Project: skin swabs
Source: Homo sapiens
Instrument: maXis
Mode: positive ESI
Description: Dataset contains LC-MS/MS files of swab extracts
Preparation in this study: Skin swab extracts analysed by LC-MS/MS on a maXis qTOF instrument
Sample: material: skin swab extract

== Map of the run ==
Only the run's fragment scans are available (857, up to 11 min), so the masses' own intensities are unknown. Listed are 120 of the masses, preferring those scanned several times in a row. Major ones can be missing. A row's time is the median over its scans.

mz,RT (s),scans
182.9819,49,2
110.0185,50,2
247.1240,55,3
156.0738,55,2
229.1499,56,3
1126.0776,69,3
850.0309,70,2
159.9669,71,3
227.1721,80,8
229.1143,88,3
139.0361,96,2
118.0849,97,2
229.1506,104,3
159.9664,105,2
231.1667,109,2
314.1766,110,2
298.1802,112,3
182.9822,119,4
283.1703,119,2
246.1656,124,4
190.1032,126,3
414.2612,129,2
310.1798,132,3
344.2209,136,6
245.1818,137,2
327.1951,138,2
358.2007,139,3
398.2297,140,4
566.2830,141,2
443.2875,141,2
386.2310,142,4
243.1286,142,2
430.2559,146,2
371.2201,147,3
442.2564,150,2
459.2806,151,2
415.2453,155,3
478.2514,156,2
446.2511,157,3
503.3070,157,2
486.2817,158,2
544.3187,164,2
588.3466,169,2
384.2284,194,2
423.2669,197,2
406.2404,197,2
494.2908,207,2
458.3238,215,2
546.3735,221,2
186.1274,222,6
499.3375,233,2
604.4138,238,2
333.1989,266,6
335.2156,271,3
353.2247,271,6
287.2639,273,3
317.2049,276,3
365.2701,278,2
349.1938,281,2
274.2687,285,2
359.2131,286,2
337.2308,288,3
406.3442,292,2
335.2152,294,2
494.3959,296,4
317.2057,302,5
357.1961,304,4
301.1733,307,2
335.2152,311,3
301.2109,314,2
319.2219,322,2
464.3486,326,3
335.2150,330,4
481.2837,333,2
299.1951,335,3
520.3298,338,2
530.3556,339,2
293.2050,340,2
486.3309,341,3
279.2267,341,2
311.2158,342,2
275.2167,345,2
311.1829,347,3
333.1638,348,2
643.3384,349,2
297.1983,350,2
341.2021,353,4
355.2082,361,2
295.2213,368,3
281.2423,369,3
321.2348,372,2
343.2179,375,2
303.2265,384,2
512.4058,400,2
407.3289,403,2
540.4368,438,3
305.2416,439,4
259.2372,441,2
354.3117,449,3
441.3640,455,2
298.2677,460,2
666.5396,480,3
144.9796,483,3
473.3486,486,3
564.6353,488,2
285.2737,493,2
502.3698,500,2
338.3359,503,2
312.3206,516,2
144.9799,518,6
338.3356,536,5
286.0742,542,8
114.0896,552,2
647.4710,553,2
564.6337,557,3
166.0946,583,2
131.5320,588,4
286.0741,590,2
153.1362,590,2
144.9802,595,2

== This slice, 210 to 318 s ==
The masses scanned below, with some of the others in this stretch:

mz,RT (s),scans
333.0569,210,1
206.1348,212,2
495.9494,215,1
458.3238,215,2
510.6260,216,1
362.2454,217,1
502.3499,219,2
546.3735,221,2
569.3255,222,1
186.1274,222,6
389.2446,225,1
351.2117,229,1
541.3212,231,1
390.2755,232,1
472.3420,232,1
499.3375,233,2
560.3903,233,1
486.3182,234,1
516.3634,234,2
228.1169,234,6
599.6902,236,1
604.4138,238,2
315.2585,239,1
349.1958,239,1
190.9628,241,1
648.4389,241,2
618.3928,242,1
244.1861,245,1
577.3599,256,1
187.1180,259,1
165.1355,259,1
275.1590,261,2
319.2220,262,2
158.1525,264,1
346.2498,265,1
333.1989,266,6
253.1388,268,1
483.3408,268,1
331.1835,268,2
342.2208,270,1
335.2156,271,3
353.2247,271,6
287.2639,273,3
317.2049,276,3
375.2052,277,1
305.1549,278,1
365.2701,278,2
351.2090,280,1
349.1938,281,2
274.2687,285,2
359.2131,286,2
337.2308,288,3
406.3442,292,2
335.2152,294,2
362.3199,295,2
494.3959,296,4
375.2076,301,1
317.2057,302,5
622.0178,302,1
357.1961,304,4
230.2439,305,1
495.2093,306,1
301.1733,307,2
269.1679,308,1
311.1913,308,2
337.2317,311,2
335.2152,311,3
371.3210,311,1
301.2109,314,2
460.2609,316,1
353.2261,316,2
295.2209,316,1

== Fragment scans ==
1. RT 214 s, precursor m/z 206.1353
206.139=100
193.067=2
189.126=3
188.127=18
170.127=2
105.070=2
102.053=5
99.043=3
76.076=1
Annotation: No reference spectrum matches. No confident formula. Small ions: 102.053 C4H8NO2+.

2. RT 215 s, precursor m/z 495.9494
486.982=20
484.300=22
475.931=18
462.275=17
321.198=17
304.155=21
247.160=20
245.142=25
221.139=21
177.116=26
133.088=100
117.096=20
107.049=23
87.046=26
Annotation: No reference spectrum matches. No confident formula. Small ions: 87.046 C4H7O2+.

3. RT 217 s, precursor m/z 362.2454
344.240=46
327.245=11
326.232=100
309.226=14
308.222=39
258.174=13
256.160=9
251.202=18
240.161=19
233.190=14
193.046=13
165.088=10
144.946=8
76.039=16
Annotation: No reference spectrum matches. No confident formula. Small ions: 76.039 C2H6NO2+.

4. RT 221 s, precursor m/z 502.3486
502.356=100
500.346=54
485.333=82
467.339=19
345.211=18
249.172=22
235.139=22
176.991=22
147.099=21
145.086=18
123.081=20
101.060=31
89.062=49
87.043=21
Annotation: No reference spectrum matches. No confident formula. Small ions: 87.043 C4H7O2+.

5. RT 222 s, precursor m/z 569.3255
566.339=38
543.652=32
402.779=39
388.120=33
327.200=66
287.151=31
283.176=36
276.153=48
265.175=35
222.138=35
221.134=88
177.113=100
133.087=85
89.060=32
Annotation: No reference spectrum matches. No confident formula. Small ions: 89.060 C4H9O2+. Commonly read as 89.060 (polyethylene glycol unit), though other structures fit.

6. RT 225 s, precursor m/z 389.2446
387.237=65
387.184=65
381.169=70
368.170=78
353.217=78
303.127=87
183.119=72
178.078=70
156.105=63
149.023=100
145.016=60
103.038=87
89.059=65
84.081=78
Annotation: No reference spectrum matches. No confident formula. Small ions: 103.038 C4H7O3+, 89.059 C4H9O2+, 84.081 C5H10N+. Commonly read as 89.059 (polyethylene glycol unit), 84.081 (lysine or pipecolate immonium), though other structures fit.

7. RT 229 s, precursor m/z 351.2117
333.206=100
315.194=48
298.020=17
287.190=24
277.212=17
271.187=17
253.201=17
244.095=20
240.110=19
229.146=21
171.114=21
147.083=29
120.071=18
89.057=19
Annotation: Best ion formula, uncertain: C20H31O5+. A better scan would help confirm this.

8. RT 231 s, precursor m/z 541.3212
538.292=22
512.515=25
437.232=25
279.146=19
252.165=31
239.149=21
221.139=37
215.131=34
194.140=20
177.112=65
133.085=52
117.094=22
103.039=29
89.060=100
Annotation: Best ion formula, uncertain: C25H49O12+. Another ion of the same compound would help confirm this.
Peak formulas, by exact mass: 89.060 C4H9O2+; 103.039 C4H7O3+; 133.085 C6H13O3+; 177.112 C8H17O4+; 221.139 C10H21O5+; 239.149 C10H23O6+; 279.146 C12H23O7+

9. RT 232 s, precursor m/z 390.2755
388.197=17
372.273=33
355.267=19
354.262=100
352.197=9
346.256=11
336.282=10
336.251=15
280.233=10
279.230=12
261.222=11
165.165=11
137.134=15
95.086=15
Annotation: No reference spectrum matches. No confident formula. Small ions: 165.165 C12H21+, 95.086 C7H11+.

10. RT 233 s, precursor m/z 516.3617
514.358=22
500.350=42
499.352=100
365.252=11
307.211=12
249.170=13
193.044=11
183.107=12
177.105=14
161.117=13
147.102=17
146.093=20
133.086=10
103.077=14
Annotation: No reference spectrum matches. No confident formula. Small ions: 103.077 C5H11O2+.

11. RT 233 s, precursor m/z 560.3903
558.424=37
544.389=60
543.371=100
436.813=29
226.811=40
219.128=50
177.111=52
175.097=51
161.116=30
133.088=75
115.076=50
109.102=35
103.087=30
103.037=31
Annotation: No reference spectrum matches. No confident formula. Small ions: 109.102 C8H13+, 103.087 C4H11N2O+.

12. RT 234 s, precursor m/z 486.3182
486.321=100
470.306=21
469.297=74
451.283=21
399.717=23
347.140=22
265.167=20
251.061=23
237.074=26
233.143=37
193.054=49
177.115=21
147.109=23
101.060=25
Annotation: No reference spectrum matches. No confident formula. Neutral losses: H2O + NH3 to 451.283.

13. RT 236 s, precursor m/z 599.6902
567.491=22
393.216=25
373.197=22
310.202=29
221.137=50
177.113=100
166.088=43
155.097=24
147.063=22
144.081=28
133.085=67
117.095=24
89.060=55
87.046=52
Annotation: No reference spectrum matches. No confident formula. Small ions: 89.060 C4H9O2+, 87.046 C4H7O2+. Commonly read as 89.060 (polyethylene glycol unit), though other structures fit.

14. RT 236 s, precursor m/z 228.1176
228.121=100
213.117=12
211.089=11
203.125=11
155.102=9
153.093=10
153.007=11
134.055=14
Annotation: Best ion formula, uncertain: C9H19NNaO4+. Another ion of the same compound would help confirm this.

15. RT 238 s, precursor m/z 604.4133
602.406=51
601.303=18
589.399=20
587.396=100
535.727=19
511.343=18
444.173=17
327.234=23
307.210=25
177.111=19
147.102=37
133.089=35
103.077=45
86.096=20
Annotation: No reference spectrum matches. No confident formula. Small ions: 86.096 C5H12N+. Commonly read as 86.096 (leucine or isoleucine immonium), though other structures fit.

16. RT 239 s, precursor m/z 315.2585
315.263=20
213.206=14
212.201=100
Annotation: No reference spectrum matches. Ranked ion formulas (unconfirmed): C16H35N4S+ 0.25.

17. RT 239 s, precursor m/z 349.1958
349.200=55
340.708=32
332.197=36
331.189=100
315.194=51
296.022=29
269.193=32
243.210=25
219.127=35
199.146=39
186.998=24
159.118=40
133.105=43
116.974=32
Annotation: Best ion formula, uncertain: C18H30NaO5+. Another ion of the same compound would help confirm this.

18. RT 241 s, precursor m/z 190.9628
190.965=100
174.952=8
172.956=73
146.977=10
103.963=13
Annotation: Reads as inorganic or metal-containing ion. A better scan would help confirm this.

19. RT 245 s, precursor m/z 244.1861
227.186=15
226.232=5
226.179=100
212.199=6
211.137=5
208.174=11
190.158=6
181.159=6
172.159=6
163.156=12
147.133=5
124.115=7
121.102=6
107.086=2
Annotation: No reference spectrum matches. No confident formula. Small ions: 163.156 C6H19N4O+.

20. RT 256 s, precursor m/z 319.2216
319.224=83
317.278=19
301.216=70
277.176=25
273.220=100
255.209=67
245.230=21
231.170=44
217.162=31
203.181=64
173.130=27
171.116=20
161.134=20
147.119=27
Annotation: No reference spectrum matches. No confident formula. Neutral losses: C3H6 to 277.176.

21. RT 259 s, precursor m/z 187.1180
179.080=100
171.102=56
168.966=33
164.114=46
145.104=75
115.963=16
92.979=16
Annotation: Best ion formula, uncertain: C10H16N2Na+. Another ion of the same compound would help confirm this.

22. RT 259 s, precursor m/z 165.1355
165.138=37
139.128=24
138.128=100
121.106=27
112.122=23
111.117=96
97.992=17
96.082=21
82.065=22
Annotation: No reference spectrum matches. No confident formula. Small ions: 111.117 C8H15+.

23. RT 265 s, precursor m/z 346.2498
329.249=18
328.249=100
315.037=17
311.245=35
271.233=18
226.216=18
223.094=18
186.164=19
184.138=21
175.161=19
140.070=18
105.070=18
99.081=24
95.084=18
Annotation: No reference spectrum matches. No confident formula.

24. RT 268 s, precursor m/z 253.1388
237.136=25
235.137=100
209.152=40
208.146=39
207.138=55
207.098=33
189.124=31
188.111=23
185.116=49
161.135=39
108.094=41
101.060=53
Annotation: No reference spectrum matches. No confident formula. Neutral losses: C2H6O to 207.098, CH2O2 + H2O to 189.124.

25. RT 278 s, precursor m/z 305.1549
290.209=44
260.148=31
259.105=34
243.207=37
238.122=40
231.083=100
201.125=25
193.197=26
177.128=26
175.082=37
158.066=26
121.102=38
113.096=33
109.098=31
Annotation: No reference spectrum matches. No confident formula. Small ions: 121.102 C9H13+.

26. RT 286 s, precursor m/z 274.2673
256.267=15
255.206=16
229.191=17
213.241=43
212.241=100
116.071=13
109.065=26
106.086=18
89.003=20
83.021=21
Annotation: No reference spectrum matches. No confident formula.

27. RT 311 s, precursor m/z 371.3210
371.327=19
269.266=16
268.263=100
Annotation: Best ion formula, uncertain: C21H43N2O3+.
Peak formulas, by exact mass: 268.263 C17H34NO+ (loss of C4H9NO2); 371.327 C21H43N2O3+ precursor

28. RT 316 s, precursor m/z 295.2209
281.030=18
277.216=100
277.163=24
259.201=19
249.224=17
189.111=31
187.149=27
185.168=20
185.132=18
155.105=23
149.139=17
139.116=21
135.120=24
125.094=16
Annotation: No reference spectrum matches. No confident formula. Neutral losses: 2 H2O to 259.201. Small ions: 149.139 C5H17N4O+.

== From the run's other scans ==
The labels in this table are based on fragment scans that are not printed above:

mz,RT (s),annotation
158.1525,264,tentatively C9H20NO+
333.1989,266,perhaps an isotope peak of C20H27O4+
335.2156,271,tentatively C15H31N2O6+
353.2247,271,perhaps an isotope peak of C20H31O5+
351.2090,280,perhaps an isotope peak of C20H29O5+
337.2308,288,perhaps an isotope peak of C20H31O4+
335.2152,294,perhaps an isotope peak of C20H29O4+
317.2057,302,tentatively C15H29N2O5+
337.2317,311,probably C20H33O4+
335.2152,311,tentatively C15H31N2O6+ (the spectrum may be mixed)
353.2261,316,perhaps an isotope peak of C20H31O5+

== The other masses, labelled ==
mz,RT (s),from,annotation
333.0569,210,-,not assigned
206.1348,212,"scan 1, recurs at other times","not assigned (perhaps background, or a peak's tail)"
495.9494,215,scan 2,not assigned
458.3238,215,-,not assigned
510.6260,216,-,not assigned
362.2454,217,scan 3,not assigned
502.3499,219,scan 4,not assigned
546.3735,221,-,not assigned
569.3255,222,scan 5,not assigned
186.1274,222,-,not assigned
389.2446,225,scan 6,not assigned
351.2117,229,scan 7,tentatively C20H31O5+
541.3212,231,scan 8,tentatively C25H49O12+
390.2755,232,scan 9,not assigned
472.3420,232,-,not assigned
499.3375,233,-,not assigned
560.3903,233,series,"probably an ethoxylated polymer, one of a series 44.026 Da apart in neutral mass"
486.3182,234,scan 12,not assigned
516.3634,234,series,"probably an ethoxylated polymer, one of a series 44.026 Da apart in neutral mass"
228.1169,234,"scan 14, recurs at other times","tentatively C9H19NNaO4+ (perhaps background, or a peak's tail)"
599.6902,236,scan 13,not assigned
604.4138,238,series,"probably an ethoxylated polymer, one of a series 44.026 Da apart in neutral mass"
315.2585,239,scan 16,not assigned
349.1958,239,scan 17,tentatively C18H30NaO5+
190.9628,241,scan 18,probably an inorganic or metal-containing ion
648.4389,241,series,"probably an ethoxylated polymer, one of a series 44.026 Da apart in neutral mass"
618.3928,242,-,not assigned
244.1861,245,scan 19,not assigned
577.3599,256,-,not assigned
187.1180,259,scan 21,tentatively C10H16N2Na+
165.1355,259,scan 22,not assigned
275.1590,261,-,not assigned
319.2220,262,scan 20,not assigned
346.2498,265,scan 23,not assigned
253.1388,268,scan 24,not assigned
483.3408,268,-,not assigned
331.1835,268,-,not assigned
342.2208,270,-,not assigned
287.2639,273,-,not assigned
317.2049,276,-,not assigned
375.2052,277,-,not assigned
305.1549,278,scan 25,not assigned
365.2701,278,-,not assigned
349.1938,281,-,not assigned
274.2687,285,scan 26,not assigned
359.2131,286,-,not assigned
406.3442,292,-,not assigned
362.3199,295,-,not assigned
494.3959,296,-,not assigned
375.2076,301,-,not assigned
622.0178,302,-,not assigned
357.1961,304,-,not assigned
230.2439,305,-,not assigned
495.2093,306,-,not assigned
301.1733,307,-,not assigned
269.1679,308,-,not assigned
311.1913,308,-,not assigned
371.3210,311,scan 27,tentatively C21H43N2O3+
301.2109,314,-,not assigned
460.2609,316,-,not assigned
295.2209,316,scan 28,not assigned